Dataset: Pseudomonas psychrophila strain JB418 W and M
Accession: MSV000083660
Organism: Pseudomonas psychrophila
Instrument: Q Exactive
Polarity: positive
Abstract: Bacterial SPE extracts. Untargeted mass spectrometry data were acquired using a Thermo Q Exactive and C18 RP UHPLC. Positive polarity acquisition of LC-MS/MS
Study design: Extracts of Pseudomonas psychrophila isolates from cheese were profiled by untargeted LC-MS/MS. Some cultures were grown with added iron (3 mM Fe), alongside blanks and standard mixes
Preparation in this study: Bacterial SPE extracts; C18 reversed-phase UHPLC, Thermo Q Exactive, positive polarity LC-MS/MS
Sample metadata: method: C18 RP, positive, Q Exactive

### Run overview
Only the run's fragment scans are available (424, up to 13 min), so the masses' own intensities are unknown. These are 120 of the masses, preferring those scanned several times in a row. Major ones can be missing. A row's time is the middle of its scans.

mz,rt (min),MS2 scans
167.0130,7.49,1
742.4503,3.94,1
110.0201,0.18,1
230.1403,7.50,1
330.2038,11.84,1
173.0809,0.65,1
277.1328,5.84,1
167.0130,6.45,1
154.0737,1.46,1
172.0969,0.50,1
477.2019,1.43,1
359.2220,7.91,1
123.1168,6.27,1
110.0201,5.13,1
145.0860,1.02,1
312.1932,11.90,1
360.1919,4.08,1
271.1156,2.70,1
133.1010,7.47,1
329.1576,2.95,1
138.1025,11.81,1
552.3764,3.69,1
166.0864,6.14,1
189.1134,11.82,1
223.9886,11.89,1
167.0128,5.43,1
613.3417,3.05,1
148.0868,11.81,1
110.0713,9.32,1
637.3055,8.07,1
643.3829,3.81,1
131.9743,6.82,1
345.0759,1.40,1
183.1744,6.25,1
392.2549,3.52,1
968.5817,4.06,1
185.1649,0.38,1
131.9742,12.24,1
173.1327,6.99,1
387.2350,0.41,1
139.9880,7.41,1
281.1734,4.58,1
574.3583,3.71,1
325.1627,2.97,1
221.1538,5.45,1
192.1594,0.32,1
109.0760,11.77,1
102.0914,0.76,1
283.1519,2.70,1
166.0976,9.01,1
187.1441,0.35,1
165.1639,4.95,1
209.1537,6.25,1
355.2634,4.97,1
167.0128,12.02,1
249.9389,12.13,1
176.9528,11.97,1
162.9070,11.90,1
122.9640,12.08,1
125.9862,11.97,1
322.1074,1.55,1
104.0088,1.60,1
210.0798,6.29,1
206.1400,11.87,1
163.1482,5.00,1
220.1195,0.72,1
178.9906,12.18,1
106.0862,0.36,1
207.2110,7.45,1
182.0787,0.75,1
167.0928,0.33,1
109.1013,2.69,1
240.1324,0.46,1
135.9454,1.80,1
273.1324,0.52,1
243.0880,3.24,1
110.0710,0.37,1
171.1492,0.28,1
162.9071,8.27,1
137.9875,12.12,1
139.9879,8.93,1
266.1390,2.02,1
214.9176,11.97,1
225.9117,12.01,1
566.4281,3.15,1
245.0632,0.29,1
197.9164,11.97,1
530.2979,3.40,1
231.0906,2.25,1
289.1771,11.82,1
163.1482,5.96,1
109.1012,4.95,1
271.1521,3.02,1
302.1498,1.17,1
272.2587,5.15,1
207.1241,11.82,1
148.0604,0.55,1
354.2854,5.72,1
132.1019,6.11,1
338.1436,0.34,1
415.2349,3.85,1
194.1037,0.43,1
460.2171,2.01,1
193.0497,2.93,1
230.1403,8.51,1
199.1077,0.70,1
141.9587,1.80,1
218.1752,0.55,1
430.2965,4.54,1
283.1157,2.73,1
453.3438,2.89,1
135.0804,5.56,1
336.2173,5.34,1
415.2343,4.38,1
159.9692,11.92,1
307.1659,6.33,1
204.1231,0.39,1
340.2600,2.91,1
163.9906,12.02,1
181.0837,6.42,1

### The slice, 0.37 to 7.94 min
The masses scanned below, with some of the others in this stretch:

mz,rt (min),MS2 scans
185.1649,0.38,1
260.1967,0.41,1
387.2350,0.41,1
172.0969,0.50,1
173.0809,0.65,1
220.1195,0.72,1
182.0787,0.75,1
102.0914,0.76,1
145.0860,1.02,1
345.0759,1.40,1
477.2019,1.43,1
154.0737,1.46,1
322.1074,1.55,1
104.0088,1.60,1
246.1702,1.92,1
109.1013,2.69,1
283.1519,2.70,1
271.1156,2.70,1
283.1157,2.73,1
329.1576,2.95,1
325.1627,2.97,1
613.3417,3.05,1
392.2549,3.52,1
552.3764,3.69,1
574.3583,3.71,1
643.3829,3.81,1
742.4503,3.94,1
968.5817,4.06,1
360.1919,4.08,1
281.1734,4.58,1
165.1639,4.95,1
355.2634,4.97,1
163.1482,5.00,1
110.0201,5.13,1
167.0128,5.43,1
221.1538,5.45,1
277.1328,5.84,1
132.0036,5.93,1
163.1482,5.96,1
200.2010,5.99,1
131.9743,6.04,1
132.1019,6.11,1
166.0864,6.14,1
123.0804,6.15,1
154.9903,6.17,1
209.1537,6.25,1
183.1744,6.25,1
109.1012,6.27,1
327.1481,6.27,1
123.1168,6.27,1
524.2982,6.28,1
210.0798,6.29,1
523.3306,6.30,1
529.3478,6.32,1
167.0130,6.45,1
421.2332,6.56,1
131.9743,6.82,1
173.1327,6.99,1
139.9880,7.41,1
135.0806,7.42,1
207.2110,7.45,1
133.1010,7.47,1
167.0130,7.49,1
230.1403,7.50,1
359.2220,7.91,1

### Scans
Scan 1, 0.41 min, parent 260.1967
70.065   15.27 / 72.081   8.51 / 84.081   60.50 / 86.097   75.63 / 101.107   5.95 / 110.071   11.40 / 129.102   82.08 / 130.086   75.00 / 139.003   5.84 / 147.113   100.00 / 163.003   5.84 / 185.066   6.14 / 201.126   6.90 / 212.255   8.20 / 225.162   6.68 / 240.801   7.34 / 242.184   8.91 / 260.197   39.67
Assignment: C12H26N3O3+; most likely C12H25N3O3 as [M+H]+. No structure assigned. Class: Carboxylic acids and derivatives.
Possible structures for C12H25N3O3 [M+H]+ (probability): isoleucyl-lysine, CCC(C)C(N)C(=O)NC(CCCCN)C(=O)O (0.20); leucyllysine, CC(C)CC(N)C(=O)NC(CCCCN)C(=O)O (0.12); other (0.68)

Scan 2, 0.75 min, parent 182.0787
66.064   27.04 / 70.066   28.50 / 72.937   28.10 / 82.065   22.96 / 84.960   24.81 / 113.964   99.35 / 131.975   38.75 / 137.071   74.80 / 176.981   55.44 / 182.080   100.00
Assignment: Low-mass fragments fit 137.071 C7H9N2O+, 82.065 C5H8N+, 70.066 C4H8N+. Possible markers: 70.066 (proline immonium).

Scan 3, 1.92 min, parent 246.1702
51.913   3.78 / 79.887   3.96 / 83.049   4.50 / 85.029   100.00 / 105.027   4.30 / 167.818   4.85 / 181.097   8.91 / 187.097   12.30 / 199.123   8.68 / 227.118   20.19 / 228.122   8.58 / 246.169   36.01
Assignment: Fragments: 187.097 C9H15O4+, 85.029 C4H5O2+, 83.049 C5H7O+. Tentative composition C12H24NO4+.

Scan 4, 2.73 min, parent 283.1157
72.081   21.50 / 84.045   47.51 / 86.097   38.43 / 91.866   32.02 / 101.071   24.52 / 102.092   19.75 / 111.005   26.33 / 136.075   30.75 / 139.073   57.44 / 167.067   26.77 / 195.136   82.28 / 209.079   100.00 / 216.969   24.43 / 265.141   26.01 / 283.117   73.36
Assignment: Ranked ion formulas (unconfirmed): C10H15N6O4+ 0.14. Low-mass fragments fit 102.092 C5H12NO+, 101.071 C4H9N2O+, 86.097 C5H12N+, 84.045 C4H6NO+, 72.081 C4H10N+. Possible markers: 86.097 (leucine or isoleucine immonium), 84.045 (glutamate or glutamine fragment).

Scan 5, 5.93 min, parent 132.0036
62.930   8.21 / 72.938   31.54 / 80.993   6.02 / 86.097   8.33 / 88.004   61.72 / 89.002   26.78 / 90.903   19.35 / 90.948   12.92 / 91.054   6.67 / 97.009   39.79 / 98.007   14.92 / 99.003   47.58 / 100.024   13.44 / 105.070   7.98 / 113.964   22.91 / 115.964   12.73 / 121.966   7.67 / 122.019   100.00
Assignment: No annotation.

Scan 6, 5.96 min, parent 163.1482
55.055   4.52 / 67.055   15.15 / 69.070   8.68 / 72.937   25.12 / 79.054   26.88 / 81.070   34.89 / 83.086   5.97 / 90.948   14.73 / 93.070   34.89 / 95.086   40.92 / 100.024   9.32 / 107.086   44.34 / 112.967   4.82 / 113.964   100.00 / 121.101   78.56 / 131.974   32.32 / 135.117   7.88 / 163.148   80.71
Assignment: The ion is C12H19+.

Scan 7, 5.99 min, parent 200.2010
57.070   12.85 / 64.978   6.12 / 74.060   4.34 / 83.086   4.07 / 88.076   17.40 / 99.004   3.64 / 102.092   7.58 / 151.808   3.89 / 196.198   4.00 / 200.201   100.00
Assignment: Likely Dodecanamide, CCCCCCCCCCCC(N)=O or a close isomer (C12H25NO, [M+H]+).

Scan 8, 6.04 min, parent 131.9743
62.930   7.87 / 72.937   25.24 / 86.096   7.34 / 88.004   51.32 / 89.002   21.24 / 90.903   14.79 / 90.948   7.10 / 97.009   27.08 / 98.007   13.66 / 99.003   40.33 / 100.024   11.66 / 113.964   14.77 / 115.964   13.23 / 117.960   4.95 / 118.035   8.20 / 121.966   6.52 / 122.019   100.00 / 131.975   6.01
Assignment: Likely inorganic or metal-containing ion. This scan alone may not settle the call.

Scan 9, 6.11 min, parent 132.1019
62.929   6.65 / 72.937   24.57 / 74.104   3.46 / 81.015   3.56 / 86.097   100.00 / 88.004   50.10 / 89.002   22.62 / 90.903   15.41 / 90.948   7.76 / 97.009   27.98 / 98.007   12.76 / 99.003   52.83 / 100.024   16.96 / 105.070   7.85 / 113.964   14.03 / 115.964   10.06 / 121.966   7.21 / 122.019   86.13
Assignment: [M+H]+ of C6H13NO2; a weak lead is Leucine, CC(C)CC(N)C(=O)O or something close to it. Much of the strong signal is not assigned to this ion.

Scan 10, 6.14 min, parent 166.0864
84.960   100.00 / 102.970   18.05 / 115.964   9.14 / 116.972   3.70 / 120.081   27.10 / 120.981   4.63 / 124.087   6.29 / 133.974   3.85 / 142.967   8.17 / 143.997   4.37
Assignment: The ion is C9H12NO2+. Much of the strong signal is not assigned to this ion.

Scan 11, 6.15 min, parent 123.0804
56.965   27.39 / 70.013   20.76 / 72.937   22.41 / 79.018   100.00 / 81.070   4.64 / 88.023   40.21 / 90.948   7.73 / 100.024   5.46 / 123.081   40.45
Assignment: Assigned ions: 81.070 C6H9+, 79.018 C5H3O+. C8H11O+; most likely C8H10O as [M+H]+. No structure assigned.

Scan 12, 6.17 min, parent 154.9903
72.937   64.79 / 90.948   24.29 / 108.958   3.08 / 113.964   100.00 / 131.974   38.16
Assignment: Likely inorganic or metal-containing ion.

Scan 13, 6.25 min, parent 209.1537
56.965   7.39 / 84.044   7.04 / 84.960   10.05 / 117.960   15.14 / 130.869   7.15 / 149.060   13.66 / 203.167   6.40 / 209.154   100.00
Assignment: C13H21O2+; most likely C13H20O2 as [M+H]+. No structure assigned.

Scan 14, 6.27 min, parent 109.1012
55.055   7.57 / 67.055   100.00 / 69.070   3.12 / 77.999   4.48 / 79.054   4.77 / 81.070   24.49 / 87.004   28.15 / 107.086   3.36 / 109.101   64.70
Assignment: The ion is C8H13+.

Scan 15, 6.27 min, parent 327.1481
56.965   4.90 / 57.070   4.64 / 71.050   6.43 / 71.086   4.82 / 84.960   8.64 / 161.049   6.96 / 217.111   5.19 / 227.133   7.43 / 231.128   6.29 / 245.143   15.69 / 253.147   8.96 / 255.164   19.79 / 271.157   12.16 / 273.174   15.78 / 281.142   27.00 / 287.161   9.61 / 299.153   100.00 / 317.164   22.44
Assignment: Probably not a sample metabolite as such: calcium adduct ion, CaC15H27O5+.

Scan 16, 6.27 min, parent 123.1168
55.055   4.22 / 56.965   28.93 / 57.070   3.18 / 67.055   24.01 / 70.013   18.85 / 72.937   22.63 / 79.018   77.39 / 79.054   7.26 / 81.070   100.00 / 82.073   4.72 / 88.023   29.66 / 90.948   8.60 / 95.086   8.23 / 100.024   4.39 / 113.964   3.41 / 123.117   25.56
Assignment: The ion is C9H15+.

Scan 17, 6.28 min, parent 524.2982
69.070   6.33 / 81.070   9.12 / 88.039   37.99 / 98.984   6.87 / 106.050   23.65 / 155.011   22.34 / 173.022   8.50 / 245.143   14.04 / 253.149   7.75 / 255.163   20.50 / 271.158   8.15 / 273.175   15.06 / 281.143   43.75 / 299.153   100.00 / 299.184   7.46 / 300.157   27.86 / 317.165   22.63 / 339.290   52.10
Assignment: The ion is C24H47NO9P+.

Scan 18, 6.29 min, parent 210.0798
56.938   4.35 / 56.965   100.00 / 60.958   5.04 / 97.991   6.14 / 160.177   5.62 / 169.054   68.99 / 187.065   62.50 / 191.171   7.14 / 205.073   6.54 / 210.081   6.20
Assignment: Probably not a sample metabolite as such: calcium adduct ion, CaC9H16NO2+.

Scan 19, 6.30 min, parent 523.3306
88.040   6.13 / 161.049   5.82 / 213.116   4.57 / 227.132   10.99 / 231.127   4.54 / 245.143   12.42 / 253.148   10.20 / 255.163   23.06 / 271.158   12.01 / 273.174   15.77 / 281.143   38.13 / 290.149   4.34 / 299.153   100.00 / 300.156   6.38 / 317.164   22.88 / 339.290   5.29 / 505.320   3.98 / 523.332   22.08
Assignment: Ranked ion formulas (unconfirmed): C27H47N4O4S+ 0.13. Low-mass fragments fit 88.040 C3H6NO2+.

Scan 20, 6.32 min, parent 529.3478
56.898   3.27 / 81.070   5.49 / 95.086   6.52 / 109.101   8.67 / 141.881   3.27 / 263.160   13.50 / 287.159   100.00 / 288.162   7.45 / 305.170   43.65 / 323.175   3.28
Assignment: Low-mass fragments fit 109.101 C8H13+, 95.086 C7H11+, 81.070 C6H9+.

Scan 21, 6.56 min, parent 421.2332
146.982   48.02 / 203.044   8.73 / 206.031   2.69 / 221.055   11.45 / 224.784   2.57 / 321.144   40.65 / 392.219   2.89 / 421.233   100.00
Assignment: Assigned product ions: 321.144 C12H27NaO6P+, 146.982 C2H5NaO4P+. C18H39NaO7P+; most likely C18H39O7P as [M+Na]+. No structure assigned. Class: Organic phosphoric acids and derivatives.
Possible structures for C18H39O7P [M+Na]+ (probability): Tri(butoxyethyl)phosphate, CCCCOCCOP(=O)(OCCOCCCC)OCCOCCCC (0.17); other (0.83)

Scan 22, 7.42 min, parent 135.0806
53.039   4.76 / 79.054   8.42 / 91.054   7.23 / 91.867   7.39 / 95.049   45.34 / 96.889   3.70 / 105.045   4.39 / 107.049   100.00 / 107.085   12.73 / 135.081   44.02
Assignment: Assigned ions: 107.085 C8H11+, 107.049 C7H7O+, 95.049 C6H7O+. The ion is C9H11O+. Class: Phenol ethers.

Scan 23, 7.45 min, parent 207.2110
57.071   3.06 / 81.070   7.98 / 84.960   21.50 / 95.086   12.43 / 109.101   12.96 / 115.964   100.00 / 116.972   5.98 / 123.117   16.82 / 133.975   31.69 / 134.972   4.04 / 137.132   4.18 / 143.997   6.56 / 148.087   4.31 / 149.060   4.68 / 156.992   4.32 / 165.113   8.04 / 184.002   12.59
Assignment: Tentative composition C15H27+. This spectrum alone may not be enough to confirm it. Much of the strong signal is not assigned to this ion.

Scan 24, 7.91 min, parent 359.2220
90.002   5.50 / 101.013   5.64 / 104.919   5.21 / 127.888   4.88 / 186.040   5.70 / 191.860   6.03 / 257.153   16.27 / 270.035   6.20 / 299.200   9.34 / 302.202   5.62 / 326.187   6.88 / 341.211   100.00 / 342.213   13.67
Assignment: Tentative composition C22H31O4+. This ion alone may not settle the call.

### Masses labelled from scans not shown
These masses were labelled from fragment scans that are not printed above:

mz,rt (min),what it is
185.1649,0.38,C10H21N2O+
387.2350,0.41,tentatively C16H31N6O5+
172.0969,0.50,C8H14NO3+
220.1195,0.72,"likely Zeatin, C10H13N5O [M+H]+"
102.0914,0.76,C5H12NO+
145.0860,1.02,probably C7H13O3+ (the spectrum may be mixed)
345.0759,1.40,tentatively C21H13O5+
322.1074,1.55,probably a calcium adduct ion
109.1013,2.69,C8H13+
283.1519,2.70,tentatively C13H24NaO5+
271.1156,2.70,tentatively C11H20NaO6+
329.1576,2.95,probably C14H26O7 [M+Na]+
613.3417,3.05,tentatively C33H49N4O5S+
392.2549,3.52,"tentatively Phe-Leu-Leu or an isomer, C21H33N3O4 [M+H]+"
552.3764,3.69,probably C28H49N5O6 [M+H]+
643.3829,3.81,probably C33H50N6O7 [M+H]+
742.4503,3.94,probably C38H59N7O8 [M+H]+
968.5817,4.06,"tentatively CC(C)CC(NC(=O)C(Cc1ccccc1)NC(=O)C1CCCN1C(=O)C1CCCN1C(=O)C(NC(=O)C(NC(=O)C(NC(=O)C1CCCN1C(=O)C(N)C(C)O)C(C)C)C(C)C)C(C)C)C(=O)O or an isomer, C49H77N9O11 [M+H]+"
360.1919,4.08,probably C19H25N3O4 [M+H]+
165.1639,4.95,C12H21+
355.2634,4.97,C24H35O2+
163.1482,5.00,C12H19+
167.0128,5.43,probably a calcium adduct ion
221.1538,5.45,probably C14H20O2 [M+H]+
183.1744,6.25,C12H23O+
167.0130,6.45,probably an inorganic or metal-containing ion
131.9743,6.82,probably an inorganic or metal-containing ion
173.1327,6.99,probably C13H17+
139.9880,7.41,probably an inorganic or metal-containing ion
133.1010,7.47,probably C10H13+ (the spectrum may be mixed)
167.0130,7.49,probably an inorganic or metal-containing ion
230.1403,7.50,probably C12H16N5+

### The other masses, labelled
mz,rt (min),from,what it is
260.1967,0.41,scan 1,probably C12H25N3O3 [M+H]+
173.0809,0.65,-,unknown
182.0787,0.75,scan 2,unknown
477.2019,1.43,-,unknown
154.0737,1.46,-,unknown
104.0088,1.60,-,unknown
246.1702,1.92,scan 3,tentatively C12H24NO4+
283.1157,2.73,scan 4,unknown
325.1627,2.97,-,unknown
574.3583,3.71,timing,probably [M+Na]+ of the molecule that gives 552.3764 (C28H49N5O6)
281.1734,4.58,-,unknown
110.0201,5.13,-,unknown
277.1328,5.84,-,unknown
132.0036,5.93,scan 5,unknown
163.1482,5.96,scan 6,C12H19+
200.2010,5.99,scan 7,"likely Dodecanamide or an isomer, C12H25NO [M+H]+, usually a lab contaminant"
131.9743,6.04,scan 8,probably an inorganic or metal-containing ion
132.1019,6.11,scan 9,"tentatively Leucine or an isomer, C6H13NO2 [M+H]+ (the spectrum may be mixed)"
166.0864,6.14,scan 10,probably C9H12NO2+ (the spectrum may be mixed)
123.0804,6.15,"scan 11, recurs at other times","probably C8H10O [M+H]+ (perhaps background, or a peak's tail)"
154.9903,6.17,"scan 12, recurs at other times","probably an inorganic or metal-containing ion (perhaps background, or a peak's tail)"
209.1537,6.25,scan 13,probably C13H20O2 [M+H]+
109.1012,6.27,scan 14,C8H13+
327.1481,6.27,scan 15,probably a calcium adduct ion
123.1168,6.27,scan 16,probably C9H15+
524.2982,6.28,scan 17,probably C24H47NO9P+
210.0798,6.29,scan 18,probably a calcium adduct ion
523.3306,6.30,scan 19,unknown
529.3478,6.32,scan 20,unknown
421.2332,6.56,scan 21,probably C18H39O7P [M+Na]+
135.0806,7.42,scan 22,C9H11O+
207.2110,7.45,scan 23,tentatively C15H27+ (the spectrum may be mixed)
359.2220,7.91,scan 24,tentatively C22H31O4+

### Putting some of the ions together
- At 3.69 min, 2 masses probably come from one molecule, C28H49N5O6: 552.3764 [M+H]+ and 574.3583 [M+Na]+.